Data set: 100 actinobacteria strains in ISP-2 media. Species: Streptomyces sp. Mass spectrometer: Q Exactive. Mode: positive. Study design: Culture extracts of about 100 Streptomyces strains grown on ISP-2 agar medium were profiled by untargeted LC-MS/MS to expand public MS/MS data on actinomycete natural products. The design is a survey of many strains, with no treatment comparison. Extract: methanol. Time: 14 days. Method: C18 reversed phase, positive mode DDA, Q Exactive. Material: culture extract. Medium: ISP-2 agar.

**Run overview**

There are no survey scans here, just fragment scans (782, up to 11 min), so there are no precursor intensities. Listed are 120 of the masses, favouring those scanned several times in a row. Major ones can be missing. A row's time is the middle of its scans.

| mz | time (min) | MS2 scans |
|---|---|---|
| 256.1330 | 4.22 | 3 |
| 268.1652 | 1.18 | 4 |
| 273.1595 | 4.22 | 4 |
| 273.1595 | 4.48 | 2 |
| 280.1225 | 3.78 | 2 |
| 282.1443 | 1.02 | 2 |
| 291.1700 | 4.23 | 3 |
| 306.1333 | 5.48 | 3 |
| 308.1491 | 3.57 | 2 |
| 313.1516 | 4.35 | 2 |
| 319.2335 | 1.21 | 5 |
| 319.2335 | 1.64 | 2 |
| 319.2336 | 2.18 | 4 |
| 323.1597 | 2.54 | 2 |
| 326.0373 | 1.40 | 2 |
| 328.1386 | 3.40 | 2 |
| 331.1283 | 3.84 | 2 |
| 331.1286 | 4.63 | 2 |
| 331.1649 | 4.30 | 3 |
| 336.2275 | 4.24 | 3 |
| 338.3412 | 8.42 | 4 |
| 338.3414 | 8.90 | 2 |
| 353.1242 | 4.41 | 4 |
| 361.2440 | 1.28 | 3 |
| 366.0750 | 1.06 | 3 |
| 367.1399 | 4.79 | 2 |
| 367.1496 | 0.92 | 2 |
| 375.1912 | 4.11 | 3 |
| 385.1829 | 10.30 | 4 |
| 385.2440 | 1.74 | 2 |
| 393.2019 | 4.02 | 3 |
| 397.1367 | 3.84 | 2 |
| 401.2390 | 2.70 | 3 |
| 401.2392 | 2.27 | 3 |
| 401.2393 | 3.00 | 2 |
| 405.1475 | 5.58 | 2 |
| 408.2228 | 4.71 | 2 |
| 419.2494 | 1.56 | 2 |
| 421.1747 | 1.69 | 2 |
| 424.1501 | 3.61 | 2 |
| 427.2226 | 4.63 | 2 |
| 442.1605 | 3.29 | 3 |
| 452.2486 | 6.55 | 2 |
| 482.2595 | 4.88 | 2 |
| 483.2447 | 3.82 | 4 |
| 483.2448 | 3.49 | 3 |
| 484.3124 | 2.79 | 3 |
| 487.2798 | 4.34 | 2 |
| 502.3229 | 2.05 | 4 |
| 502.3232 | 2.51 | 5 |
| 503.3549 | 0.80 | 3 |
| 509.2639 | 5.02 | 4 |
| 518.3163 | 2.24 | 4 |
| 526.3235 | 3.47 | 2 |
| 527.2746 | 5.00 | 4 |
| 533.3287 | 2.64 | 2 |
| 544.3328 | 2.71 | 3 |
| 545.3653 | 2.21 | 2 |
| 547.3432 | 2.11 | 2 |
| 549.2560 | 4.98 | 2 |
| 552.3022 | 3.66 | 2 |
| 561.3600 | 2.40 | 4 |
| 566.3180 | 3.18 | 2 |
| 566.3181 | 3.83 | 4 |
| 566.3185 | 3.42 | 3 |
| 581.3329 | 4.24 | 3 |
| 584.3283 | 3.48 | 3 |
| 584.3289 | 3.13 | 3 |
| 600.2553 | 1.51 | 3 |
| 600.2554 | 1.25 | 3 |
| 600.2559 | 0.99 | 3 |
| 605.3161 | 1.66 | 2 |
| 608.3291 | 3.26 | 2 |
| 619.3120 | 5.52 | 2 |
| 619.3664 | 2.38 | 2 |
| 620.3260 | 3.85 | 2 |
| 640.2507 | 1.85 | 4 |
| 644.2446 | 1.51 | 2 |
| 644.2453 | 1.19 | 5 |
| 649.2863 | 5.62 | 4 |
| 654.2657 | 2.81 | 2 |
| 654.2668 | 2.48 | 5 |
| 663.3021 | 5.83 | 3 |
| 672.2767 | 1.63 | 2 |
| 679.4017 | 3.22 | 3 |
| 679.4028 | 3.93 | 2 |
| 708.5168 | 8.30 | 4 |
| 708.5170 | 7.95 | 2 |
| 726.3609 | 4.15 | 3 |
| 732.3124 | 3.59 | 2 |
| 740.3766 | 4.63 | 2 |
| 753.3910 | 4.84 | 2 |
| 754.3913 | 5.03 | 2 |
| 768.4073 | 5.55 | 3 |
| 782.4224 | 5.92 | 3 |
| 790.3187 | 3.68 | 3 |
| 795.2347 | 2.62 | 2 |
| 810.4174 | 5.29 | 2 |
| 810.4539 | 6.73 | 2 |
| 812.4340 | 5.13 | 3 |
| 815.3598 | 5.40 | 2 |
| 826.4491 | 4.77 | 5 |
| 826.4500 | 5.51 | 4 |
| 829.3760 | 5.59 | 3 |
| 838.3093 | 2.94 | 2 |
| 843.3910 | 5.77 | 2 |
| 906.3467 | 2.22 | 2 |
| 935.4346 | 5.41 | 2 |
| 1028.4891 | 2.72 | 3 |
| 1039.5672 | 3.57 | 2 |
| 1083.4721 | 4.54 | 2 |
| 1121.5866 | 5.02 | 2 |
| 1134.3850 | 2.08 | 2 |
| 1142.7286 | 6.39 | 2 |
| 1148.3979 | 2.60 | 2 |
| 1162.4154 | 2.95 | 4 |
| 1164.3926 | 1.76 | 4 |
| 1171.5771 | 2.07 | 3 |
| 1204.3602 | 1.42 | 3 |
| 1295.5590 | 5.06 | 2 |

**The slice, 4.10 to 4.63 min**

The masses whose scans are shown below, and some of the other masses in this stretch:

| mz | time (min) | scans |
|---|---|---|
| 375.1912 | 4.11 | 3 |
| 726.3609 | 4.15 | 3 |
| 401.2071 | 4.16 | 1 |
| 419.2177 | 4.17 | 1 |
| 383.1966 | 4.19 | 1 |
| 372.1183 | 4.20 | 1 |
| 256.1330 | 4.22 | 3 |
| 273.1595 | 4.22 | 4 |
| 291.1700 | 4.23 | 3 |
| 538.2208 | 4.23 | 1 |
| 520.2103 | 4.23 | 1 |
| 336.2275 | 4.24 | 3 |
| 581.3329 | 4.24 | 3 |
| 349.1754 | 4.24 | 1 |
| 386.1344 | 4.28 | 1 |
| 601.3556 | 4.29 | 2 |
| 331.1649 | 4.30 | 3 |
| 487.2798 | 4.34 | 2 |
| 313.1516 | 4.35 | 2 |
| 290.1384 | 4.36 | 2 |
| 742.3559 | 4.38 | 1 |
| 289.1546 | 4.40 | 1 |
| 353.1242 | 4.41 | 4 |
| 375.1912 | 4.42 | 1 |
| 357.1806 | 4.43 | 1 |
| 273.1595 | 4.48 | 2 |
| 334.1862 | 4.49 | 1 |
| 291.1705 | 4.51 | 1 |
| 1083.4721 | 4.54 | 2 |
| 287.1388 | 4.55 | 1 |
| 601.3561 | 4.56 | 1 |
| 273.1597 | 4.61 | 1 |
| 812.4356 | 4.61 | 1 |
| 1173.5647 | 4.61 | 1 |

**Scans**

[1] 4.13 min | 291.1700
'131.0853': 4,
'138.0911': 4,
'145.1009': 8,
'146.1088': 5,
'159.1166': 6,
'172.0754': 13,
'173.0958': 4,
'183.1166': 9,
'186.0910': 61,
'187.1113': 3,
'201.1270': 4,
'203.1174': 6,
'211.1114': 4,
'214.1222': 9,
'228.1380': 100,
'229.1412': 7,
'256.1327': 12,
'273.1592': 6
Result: Tentative: Phthoxazolin (C16H22N2O3, [M+H]+), CC(=CC=CC=CCc1cnco1)C(O)C(C)(C)C(N)=O, or a close isomer. Class: Lipids and lipid-like molecules > Fatty Acyls.
Peak formulas, by exact mass: 273.1592 = C16H21N2O2+ loss of H2O; 256.1327 = C16H18NO2+ loss of H2O + NH3; 228.1380 = C15H18NO+ loss of CH5NO2; 214.1222 = C14H16NO+ loss of C2H7NO2; 203.1174 = C12H15N2O+ loss of C4H8O2; 186.0910 = C12H12NO+; 183.1166 = C14H15+; 172.0754 = C11H10NO+; 159.1166 = C12H15+; 145.1009 = C11H13+; 131.0853 = C10H11+

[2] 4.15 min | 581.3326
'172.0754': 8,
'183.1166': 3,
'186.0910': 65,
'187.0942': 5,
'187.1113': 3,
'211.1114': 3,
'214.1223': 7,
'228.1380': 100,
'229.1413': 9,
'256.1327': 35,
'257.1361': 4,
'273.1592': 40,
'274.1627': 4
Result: Comes out with scan 1, and together they fit one molecule, C16H22N2O3, as [M+H]+ there and [2M+H]+ here. So this ion is probably C32H45N4O6+.
Peak formulas, by exact mass: 273.1592 = C16H21N2O2+; 256.1327 = C16H18NO2+; 228.1380 = C15H18NO+; 214.1223 = C14H16NO+; 186.0910 = C12H12NO+; 172.0754 = C11H10NO+

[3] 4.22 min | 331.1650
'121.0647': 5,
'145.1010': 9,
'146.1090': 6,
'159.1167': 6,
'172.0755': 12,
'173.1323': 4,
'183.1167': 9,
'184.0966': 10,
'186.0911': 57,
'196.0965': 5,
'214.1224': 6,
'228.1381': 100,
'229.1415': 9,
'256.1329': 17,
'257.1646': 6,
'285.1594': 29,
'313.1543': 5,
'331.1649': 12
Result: Likely formula C18H22N2O4 ([M+H]+, ion C18H23N2O4+). (p = 0.85).
Peak formulas, by exact mass: 331.1649 = C18H23N2O4+ (precursor); 313.1543 = C18H21N2O3+ loss of H2O; 285.1594 = C17H21N2O2+ loss of CH2O2; 257.1646 = C16H21N2O+ loss of C2H2O3; 256.1329 = C16H18NO2+ loss of C2H5NO2; 228.1381 = C15H18NO+; 214.1224 = C14H16NO+; 196.0965 = C10H14NO3+; 186.0911 = C12H12NO+; 184.0966 = C9H14NO3+; 183.1167 = C14H15+; 173.1323 = C13H17+; 172.0755 = C11H10NO+; 159.1167 = C12H15+; 145.1010 = C11H13+; 121.0647 = C8H9O+

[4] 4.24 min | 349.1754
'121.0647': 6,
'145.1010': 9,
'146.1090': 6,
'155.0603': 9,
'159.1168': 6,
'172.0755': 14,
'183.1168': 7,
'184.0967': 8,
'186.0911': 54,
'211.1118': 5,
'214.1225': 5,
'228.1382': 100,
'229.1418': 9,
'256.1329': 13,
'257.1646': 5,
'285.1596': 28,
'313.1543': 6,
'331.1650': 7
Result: Likely formula C18H24N2O5 ([M+H]+, ion C18H25N2O5+). (p = 0.97).
Peak formulas, by exact mass: 331.1650 = C18H23N2O4+ loss of H2O; 313.1543 = C18H21N2O3+ loss of 2 H2O; 285.1596 = C17H21N2O2+ loss of CH2O2 + H2O; 257.1646 = C16H21N2O+ loss of C2H4O4; 256.1329 = C16H18NO2+ loss of C2H7NO3; 228.1382 = C15H18NO+; 214.1225 = C14H16NO+; 211.1118 = C15H15O+; 186.0911 = C12H12NO+; 184.0967 = C9H14NO3+; 183.1168 = C14H15+; 172.0755 = C11H10NO+; 159.1168 = C12H15+; 155.0603 = C10H7N2+; 145.1010 = C11H13+; 121.0647 = C8H9O+

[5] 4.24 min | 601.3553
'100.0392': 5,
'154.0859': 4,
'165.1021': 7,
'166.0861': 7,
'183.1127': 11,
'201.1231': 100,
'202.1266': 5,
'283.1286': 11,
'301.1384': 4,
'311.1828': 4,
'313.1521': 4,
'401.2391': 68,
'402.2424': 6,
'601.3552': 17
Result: C27H48N6O9, seen as [M+H]+. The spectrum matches deferrioxamine E, O=C1CCC(=O)N(O)CCCCCNC(=O)CCC(=O)N(O)CCCCCNC(=O)CCC(=O)N(O)CCCCCN1 (MSI level 2). Stereochemistry is not determined. Belongs to Phenylpropanoids and polyketides > Macrolactams.
Peak formulas, by exact mass: 601.3552 = C27H49N6O9+ (precursor); 401.2391 = C18H33N4O6+; 301.1384 = C13H21N2O6+; 283.1286 = C13H19N2O5+; 183.1127 = C9H15N2O2+; 166.0861 = C9H12NO2+; 165.1021 = C9H13N2O+; 154.0859 = C8H12NO2+; 100.0392 = C4H6NO2+

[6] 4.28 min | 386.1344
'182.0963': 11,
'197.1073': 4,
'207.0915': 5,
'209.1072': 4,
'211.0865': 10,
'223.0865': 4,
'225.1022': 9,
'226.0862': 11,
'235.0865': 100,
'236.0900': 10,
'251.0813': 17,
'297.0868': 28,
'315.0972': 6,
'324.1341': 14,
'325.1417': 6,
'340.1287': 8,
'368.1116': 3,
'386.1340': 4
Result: Likely formula C19H19N3O6 ([M+H]+, ion C19H20N3O6+). (p = 0.84).
Peak formulas, by exact mass: 386.1340 = C19H20N3O6+ (precursor); 340.1287 = C18H18N3O4+ loss of CH2O2; 324.1341 = C18H18N3O3+ loss of CH2O3; 315.0972 = C16H15N2O5+ loss of C3H5NO; 297.0868 = C16H13N2O4+ loss of C3H7NO2; 251.0813 = C15H11N2O2+; 235.0865 = C15H11N2O+; 226.0862 = C14H12NO2+; 225.1022 = C14H13N2O+; 223.0865 = C14H11N2O+; 211.0865 = C13H11N2O+; 209.1072 = C14H13N2+; 207.0915 = C14H11N2+; 182.0963 = C13H12N+

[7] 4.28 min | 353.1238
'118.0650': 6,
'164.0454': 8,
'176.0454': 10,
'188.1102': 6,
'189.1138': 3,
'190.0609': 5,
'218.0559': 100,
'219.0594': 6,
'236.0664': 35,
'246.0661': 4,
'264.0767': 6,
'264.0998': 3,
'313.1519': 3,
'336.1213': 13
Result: Best ion formula, uncertain: C18H17N4O4+. (p = 0.51).
Peak formulas, by exact mass: 336.1213 = C18H16N4O3+•; 264.0767 = C15H10N3O2+ loss of C3H7NO2; 246.0661 = C15H8N3O+; 236.0664 = C10H10N3O4+; 218.0559 = C10H8N3O3+; 190.0609 = C9H8N3O2+; 176.0454 = C8H6N3O2+; 164.0454 = C7H6N3O2+; 118.0650 = C8H8N+

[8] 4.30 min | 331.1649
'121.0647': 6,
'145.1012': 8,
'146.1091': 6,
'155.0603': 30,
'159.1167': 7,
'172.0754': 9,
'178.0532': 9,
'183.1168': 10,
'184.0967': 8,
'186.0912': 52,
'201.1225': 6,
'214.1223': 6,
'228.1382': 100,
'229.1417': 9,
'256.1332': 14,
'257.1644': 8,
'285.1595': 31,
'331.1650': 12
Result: Comes out with scan 4, and together they fit one molecule, C18H24N2O5, as [M+H]+ there and [M+H-H2O]+ here. That would make the ion C18H23N2O4+.
Peak formulas, by exact mass: 331.1650 = C18H23N2O4+ (precursor); 285.1595 = C17H21N2O2+ loss of CH2O2; 257.1644 = C16H21N2O+ loss of C2H2O3; 256.1332 = C16H18NO2+ loss of C2H5NO2; 228.1382 = C15H18NO+; 214.1223 = C14H16NO+; 186.0912 = C12H12NO+; 184.0967 = C9H14NO3+; 183.1168 = C14H15+; 172.0754 = C11H10NO+; 159.1167 = C12H15+; 155.0603 = C10H7N2+; 145.1012 = C11H13+; 121.0647 = C8H9O+

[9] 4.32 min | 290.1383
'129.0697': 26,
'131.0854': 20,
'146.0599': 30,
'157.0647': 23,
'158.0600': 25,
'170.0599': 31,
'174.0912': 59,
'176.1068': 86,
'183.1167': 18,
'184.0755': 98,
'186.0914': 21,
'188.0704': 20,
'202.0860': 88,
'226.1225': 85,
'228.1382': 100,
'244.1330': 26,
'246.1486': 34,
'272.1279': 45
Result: Formula C16H19NO4 ([M+H]+), rings plus double bonds: 8. No structure assigned.
Peak formulas, by exact mass: 272.1279 = C16H18NO3+ loss of H2O; 246.1486 = C15H20NO2+ loss of CO2; 244.1330 = C15H18NO2+ loss of CH2O2; 228.1382 = C15H18NO+ loss of CH2O3; 226.1225 = C15H16NO+ loss of CH2O2 + H2O; 202.0860 = C12H12NO2+ loss of C4H8O2; 188.0704 = C11H10NO2+; 186.0914 = C12H12NO+; 184.0755 = C12H10NO+; 183.1167 = C14H15+; 176.1068 = C11H14NO+; 174.0912 = C11H12NO+; 170.0599 = C11H8NO+; 158.0600 = C10H8NO+; 157.0647 = C11H9O+; 146.0599 = C9H8NO+; 131.0854 = C10H11+; 129.0697 = C10H9+

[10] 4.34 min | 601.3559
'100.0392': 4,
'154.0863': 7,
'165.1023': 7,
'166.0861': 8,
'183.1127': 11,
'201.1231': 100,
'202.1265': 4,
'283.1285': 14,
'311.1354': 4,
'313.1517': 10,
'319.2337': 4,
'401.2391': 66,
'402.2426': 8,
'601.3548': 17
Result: Level 2: deferrioxamine E | C27H48N6O9 | [M+H]+ | O=C1CCC(=O)N(O)CCCCCNC(=O)CCC(=O)N(O)CCCCCNC(=O)CCC(=O)N(O)CCCCCN1 Regioisomers cannot be ruled out by MS2. Belongs to Phenylpropanoids and polyketides / Macrolactams.
Peak formulas, by exact mass: 601.3548 = C27H49N6O9+ (precursor); 401.2391 = C18H33N4O6+; 319.2337 = C14H31N4O4+; 283.1285 = C13H19N2O5+; 183.1127 = C9H15N2O2+; 166.0861 = C9H12NO2+; 165.1023 = C9H13N2O+; 154.0863 = C8H12NO2+; 100.0392 = C4H6NO2+

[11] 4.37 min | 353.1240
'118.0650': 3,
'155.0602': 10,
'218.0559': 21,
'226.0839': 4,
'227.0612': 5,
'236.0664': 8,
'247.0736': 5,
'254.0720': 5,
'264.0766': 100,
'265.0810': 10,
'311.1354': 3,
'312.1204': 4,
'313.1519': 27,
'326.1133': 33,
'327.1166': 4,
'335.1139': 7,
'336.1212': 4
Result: Likely formula C18H16N4O4 ([M+H]+, ion C18H17N4O4+). (p = 0.90).
Peak formulas, by exact mass: 335.1139 = C18H15N4O3+ loss of H2O; 326.1133 = C17H16N3O4+ loss of HCN; 264.0766 = C15H10N3O2+ loss of C3H7NO2; 236.0664 = C10H10N3O4+; 218.0559 = C10H8N3O3+; 155.0602 = C10H7N2+

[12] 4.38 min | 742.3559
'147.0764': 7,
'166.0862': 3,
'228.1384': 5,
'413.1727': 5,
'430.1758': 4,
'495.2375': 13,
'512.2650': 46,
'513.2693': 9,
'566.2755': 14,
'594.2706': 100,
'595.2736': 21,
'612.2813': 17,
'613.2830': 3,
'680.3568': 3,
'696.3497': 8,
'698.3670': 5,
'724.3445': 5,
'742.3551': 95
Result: Ranked ion formulas (unconfirmed): C38H52N3O12+, score 0.17; C39H48N7O8+, score 0.11. Small ions: 147.0764 C5H11N2O3+.

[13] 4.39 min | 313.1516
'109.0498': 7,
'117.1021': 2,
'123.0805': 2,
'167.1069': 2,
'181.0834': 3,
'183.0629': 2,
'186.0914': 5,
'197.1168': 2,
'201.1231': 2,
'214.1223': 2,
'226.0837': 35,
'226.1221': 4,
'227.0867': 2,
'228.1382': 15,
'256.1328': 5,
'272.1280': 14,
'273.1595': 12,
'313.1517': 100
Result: [M+Na]+ of C16H22N2O3; a weak lead is Phthoxazolin, CC(=CC=CC=CCc1cnco1)C(O)C(C)(C)C(N)=O or something close to it. (p = 0.55).
Peak formulas, by exact mass: 313.1517 = C16H22N2NaO3+ (precursor); 273.1595 = C16H21N2O2+ loss of HNaO; 272.1280 = C16H18NO3+; 256.1328 = C16H18NO2+; 228.1382 = C15H18NO+ loss of CH4NNaO2; 226.1221 = C15H16NO+; 226.0837 = C12H13NNaO2+ loss of C4H9NO; 214.1223 = C14H16NO+ loss of C2H6NNaO2; 197.1168 = C11H17O3+; 186.0914 = C12H12NO+; 181.0834 = C8H14NaO3+; 167.1069 = C10H15O2+; 123.0805 = C8H11O+; 117.1021 = C5H13N2O+
Candidates for C16H22N2O3 [M+Na]+, with the chance of each: Phthoxazolin, CC(=CC=CC=CCc1cnco1)C(O)C(C)(C)C(N)=O, p=42%; something else, p=58%

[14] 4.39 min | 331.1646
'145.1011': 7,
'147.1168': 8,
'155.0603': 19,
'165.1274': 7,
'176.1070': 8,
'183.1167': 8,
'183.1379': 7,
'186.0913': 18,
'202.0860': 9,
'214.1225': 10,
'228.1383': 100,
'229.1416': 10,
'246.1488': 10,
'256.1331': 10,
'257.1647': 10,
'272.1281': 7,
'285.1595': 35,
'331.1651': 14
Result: Appears at about the same time as scan 4, and the two masses fit one molecule, C18H24N2O5, as [M+H]+ there and [M+H-H2O]+ here. So this ion is probably C18H23N2O4+.
Peak formulas, by exact mass: 331.1651 = C18H23N2O4+ (precursor); 285.1595 = C17H21N2O2+ loss of CH2O2; 272.1281 = C16H18NO3+ loss of C2H5NO; 257.1647 = C16H21N2O+ loss of C2H2O3; 256.1331 = C16H18NO2+ loss of C2H5NO2; 246.1488 = C15H20NO2+ loss of C3H3NO2; 228.1383 = C15H18NO+; 214.1225 = C14H16NO+; 202.0860 = C12H12NO2+; 186.0913 = C12H12NO+; 183.1379 = C11H19O2+; 183.1167 = C14H15+; 176.1070 = C11H14NO+; 165.1274 = C11H17O+; 155.0603 = C10H7N2+; 147.1168 = C11H15+; 145.1011 = C11H13+

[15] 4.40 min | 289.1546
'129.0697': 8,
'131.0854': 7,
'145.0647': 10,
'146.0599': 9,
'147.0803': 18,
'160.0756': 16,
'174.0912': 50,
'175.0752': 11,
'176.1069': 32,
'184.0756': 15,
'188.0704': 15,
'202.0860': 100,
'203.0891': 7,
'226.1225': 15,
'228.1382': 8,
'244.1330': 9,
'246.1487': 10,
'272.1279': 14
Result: Likely formula C16H20N2O3 ([M+H]+, ion C16H21N2O3+). (p = 0.79).
Peak formulas, by exact mass: 272.1279 = C16H18NO3+ loss of NH3; 246.1487 = C15H20NO2+ loss of HNCO; 244.1330 = C15H18NO2+ loss of CH3NO; 228.1382 = C15H18NO+ loss of CH3NO2; 226.1225 = C15H16NO+ loss of CH5NO2; 202.0860 = C12H12NO2+ loss of C4H9NO; 188.0704 = C11H10NO2+; 184.0756 = C12H10NO+; 176.1069 = C11H14NO+; 175.0752 = C11H11O2+; 174.0912 = C11H12NO+; 160.0756 = C10H10NO+; 147.0803 = C10H11O+; 146.0599 = C9H8NO+; 145.0647 = C10H9O+; 131.0854 = C10H11+; 129.0697 = C10H9+

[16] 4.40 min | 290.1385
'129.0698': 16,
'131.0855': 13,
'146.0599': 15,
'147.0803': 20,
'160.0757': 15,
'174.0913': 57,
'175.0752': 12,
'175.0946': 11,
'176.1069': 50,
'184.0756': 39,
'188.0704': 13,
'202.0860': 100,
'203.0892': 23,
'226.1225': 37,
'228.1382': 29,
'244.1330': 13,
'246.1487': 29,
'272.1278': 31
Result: Ion C16H20NO4+; neutral C16H19NO4, RDBE 8; structure open.
Peak formulas, by exact mass: 272.1278 = C16H18NO3+ loss of H2O; 246.1487 = C15H20NO2+ loss of CO2; 244.1330 = C15H18NO2+ loss of CH2O2; 228.1382 = C15H18NO+ loss of CH2O3; 226.1225 = C15H16NO+ loss of CH2O2 + H2O; 202.0860 = C12H12NO2+ loss of C4H8O2; 188.0704 = C11H10NO2+; 184.0756 = C12H10NO+; 176.1069 = C11H14NO+; 175.0752 = C11H11O2+; 174.0913 = C11H12NO+; 160.0757 = C10H10NO+; 147.0803 = C10H11O+; 146.0599 = C9H8NO+; 131.0855 = C10H11+; 129.0698 = C10H9+

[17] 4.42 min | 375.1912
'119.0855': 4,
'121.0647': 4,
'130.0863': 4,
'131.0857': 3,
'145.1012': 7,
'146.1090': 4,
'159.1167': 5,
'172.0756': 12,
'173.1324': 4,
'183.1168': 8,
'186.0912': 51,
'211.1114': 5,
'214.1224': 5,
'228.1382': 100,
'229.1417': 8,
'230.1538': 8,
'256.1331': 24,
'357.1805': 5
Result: Likely formula C20H26N2O5 ([M+H]+, ion C20H27N2O5+). (p = 0.81).
Peak formulas, by exact mass: 357.1805 = C20H25N2O4+ loss of H2O; 256.1331 = C16H18NO2+; 230.1538 = C15H20NO+; 228.1382 = C15H18NO+; 214.1224 = C14H16NO+; 211.1114 = C15H15O+; 186.0912 = C12H12NO+; 183.1168 = C14H15+; 173.1324 = C13H17+; 172.0756 = C11H10NO+; 159.1167 = C12H15+; 145.1012 = C11H13+; 119.0855 = C9H11+

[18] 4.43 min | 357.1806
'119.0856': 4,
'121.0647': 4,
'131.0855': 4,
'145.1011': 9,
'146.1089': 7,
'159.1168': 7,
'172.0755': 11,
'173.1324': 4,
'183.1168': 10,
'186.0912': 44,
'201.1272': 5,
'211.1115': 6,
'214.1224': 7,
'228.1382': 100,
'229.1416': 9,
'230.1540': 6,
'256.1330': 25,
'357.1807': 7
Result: Comes out with scan 17, and the two masses fit one molecule, C20H26N2O5, as [M+H]+ there and [M+H-H2O]+ here. The ion is then C20H25N2O4+.
Peak formulas, by exact mass: 357.1807 = C20H25N2O4+ (precursor); 256.1330 = C16H18NO2+; 230.1540 = C15H20NO+; 228.1382 = C15H18NO+; 214.1224 = C14H16NO+; 211.1115 = C15H15O+; 186.0912 = C12H12NO+; 183.1168 = C14H15+; 173.1324 = C13H17+; 172.0755 = C11H10NO+; 159.1168 = C12H15+; 145.1011 = C11H13+; 131.0855 = C10H11+

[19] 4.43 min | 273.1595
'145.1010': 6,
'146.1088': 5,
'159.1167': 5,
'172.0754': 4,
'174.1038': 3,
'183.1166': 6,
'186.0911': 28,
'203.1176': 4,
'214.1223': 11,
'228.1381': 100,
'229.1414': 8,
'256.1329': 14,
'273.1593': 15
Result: Ion formula C16H21N2O2+; adduct and structure open. (p = 1.00). Likely class: Fatty Acyls.
Peak formulas, by exact mass: 273.1593 = C16H21N2O2+ (precursor); 256.1329 = C16H18NO2+ loss of NH3; 228.1381 = C15H18NO+ loss of CH3NO; 214.1223 = C14H16NO+ loss of C2H5NO; 186.0911 = C12H12NO+ loss of C4H9NO; 183.1166 = C14H15+ loss of C2H6N2O2; 159.1167 = C12H15+; 145.1010 = C11H13+

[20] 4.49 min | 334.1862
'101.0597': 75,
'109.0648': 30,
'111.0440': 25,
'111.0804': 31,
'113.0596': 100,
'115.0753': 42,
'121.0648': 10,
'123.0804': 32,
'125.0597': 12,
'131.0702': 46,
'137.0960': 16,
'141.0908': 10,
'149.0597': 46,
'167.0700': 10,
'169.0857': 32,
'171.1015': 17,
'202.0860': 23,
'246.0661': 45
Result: Best ion formula, uncertain: C15H28NO7+. (p = 0.88).
Peak formulas, by exact mass: 202.0860 = C12H12NO2+; 171.1015 = C9H15O3+; 169.0857 = C9H13O3+; 167.0700 = C9H11O3+; 149.0597 = C9H9O2+; 141.0908 = C8H13O2+; 137.0960 = C9H13O+; 131.0702 = C6H11O3+; 125.0597 = C7H9O2+; 123.0804 = C8H11O+; 121.0648 = C8H9O+; 115.0753 = C6H11O2+; 113.0596 = C6H9O2+; 111.0804 = C7H11O+; 111.0440 = C6H7O2+; 109.0648 = C7H9O+; 101.0597 = C5H9O2+

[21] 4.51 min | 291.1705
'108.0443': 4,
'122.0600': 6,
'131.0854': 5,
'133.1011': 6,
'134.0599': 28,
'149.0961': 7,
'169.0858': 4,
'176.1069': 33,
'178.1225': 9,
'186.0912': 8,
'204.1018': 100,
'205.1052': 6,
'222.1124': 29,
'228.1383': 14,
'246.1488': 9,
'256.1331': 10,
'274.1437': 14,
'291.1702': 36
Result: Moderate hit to Phthoxazolin, CC(=CC=CC=CCc1cnco1)C(O)C(C)(C)C(N)=O; C16H22N2O3 as [M+H]+. The formula is firmer than the structure. (Lipids and lipid-like molecules > Fatty Acyls).
Peak formulas, by exact mass: 291.1702 = C16H23N2O3+ (precursor); 274.1437 = C16H20NO3+ loss of NH3; 256.1331 = C16H18NO2+ loss of H2O + NH3; 246.1488 = C15H20NO2+ loss of CH3NO; 228.1383 = C15H18NO+ loss of CH5NO2; 222.1124 = C12H16NO3+ loss of C4H7N; 204.1018 = C12H14NO2+ loss of C4H9NO; 186.0912 = C12H12NO+; 178.1225 = C11H16NO+; 176.1069 = C11H14NO+; 149.0961 = C10H13O+; 134.0599 = C8H8NO+; 133.1011 = C10H13+; 131.0854 = C10H11+; 122.0600 = C7H8NO+; 108.0443 = C6H6NO+

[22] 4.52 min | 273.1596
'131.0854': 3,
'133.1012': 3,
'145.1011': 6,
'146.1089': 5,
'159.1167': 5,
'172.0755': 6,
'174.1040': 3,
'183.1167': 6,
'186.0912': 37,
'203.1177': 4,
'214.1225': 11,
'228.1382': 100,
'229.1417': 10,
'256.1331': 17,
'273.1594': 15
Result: Appears at about the same time as scan 21, and the two masses fit one molecule, C16H22N2O3, as [M+H]+ there and [M+H-H2O]+ here. That would make the ion C16H21N2O2+.
Peak formulas, by exact mass: 273.1594 = C16H21N2O2+ (precursor); 256.1331 = C16H18NO2+ loss of NH3; 228.1382 = C15H18NO+ loss of CH3NO; 214.1225 = C14H16NO+ loss of C2H5NO; 203.1177 = C12H15N2O+ loss of C4H6O; 186.0912 = C12H12NO+ loss of C4H9NO; 183.1167 = C14H15+ loss of C2H6N2O2; 172.0755 = C11H10NO+; 159.1167 = C12H15+; 145.1011 = C11H13+

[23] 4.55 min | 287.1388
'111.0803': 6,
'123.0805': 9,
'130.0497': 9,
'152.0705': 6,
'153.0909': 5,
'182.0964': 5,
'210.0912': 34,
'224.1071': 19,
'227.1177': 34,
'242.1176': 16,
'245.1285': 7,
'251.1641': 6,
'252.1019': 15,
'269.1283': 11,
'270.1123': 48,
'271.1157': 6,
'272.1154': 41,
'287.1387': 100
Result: Ion formula C16H19N2O3+; adduct and structure open. (p = 1.00).
Peak formulas, by exact mass: 287.1387 = C16H19N2O3+ (precursor); 272.1154 = C15H16N2O3+•; 270.1123 = C16H16NO3+ loss of NH3; 269.1283 = C16H17N2O2+ loss of H2O; 252.1019 = C16H14NO2+ loss of H2O + NH3; 245.1285 = C14H17N2O2+ loss of C2H2O; 242.1176 = C15H16NO2+ loss of CH3NO; 227.1177 = C14H15N2O+ loss of C2H4O2; 224.1071 = C15H14NO+ loss of CH5NO2; 210.0912 = C14H12NO+ loss of C2H7NO2; 182.0964 = C13H12N+; 153.0909 = C9H13O2+; 152.0705 = C8H10NO2+; 130.0497 = C5H8NO3+; 123.0805 = C8H11O+; 111.0803 = C7H11O+

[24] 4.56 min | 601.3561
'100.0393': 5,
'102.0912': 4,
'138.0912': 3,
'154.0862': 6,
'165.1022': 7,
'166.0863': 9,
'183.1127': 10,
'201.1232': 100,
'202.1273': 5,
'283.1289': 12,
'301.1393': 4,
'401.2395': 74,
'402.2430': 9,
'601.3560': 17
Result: Level 2: deferrioxamine E | C27H48N6O9 | [M+H]+ | O=C1CCC(=O)N(O)CCCCCNC(=O)CCC(=O)N(O)CCCCCNC(=O)CCC(=O)N(O)CCCCCN1. Compound class: Phenylpropanoids and polyketides > Macrolactams.
Peak formulas, by exact mass: 601.3560 = C27H49N6O9+ (precursor); 401.2395 = C18H33N4O6+; 301.1393 = C13H21N2O6+; 283.1289 = C13H19N2O5+; 183.1127 = C9H15N2O2+; 166.0863 = C9H12NO2+; 165.1022 = C9H13N2O+; 154.0862 = C8H12NO2+; 138.0912 = C8H12NO+; 102.0912 = C5H12NO+; 100.0393 = C4H6NO2+

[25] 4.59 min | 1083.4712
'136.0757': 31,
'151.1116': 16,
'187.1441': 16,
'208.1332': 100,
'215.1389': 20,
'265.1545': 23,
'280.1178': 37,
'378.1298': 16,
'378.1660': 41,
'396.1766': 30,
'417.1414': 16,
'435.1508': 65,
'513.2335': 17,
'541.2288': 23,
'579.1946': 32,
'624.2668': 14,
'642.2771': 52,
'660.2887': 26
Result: Small ions: 151.1116 C10H15O+, 136.0757 C8H10NO+.

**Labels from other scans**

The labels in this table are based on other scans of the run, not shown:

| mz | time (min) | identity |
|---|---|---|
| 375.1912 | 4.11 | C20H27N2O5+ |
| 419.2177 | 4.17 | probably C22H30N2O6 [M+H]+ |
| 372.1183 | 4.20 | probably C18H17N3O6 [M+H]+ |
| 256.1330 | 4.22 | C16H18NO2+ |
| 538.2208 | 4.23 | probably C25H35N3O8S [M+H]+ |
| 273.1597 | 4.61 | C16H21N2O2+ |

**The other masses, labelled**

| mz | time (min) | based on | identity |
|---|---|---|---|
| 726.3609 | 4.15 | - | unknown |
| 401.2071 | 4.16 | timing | probably [M+H-H2O]+ of the molecule that gives 419.2177 (C22H30N2O6) |
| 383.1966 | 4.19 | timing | probably [M+H-2H2O]+ of the molecule that gives 419.2177 (C22H30N2O6) |
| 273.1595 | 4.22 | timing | probably [M+H-H2O]+ of the molecule that gives 291.1700 (tentatively Phthoxazolin or an isomer) |
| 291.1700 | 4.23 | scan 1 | tentatively Phthoxazolin or an isomer, C16H22N2O3 [M+H]+ |
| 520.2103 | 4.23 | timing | probably [M+H-H2O]+ of the molecule that gives 538.2208 (C25H35N3O8S) |
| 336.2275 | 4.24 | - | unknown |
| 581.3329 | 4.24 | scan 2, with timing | probably [2M+H]+ of the molecule that gives 291.1700 (tentatively Phthoxazolin or an isomer) |
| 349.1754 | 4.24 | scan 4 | probably C18H24N2O5 [M+H]+ |
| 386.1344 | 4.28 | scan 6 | probably C19H19N3O6 [M+H]+ |
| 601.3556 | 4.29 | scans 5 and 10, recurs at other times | putatively deferrioxamine E, C27H48N6O9 [M+H]+ (perhaps background, or a peak's tail) |
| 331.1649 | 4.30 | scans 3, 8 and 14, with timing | probably [M+H-H2O]+ of the molecule that gives 349.1754 (C18H24N2O5) |
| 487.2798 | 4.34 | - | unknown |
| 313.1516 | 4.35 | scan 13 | tentatively Phthoxazolin or an isomer, C16H22N2O3 [M+Na]+ |
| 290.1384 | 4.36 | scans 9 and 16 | probably C16H19NO4 [M+H]+ |
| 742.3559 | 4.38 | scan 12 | unknown |
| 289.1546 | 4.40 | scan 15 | probably C16H20N2O3 [M+H]+ |
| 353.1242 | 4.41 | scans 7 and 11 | probably C18H16N4O4 [M+H]+ |
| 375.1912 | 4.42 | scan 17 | probably C20H26N2O5 [M+H]+ |
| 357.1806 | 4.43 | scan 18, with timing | probably [M+H-H2O]+ of the molecule that gives 375.1912 (C20H26N2O5) |
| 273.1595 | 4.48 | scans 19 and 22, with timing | probably [M+H-H2O]+ of the molecule that gives 291.1705 (tentatively Phthoxazolin or an isomer) |
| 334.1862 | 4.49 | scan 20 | tentatively C15H28NO7+ |
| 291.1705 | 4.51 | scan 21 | tentatively Phthoxazolin or an isomer, C16H22N2O3 [M+H]+ |
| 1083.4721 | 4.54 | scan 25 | unknown |
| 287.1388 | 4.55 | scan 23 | C16H19N2O3+ |
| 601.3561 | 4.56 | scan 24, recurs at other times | putatively deferrioxamine E, C27H48N6O9 [M+H]+ (perhaps background, or a peak's tail) |
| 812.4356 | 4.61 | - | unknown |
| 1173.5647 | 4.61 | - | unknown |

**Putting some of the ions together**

- At 4.17 min, 3 masses probably come from one molecule, C22H30N2O6: 419.2177 [M+H]+, 401.2071 [M+H-H2O]+ and 383.1966 [M+H-2H2O]+.
- At 4.23 min, 3 masses probably come from one molecule, tentatively Phthoxazolin or an isomer (C16H22N2O3): 291.1700 [M+H]+, 273.1595 [M+H-H2O]+ and 581.3329 [2M+H]+.
- At 4.23 min, 2 masses probably come from one molecule, C25H35N3O8S: 538.2208 [M+H]+ and 520.2103 [M+H-H2O]+.
- At 4.24 min, 2 masses probably come from one molecule, C18H24N2O5: 349.1754 [M+H]+ and 331.1649 [M+H-H2O]+.
- At 4.42 min, 2 masses probably come from one molecule, C20H26N2O5: 375.1912 [M+H]+ and 357.1806 [M+H-H2O]+.
- At 4.51 min, 2 masses probably come from one molecule, tentatively Phthoxazolin or an isomer (C16H22N2O3): 291.1705 [M+H]+ and 273.1595 [M+H-H2O]+.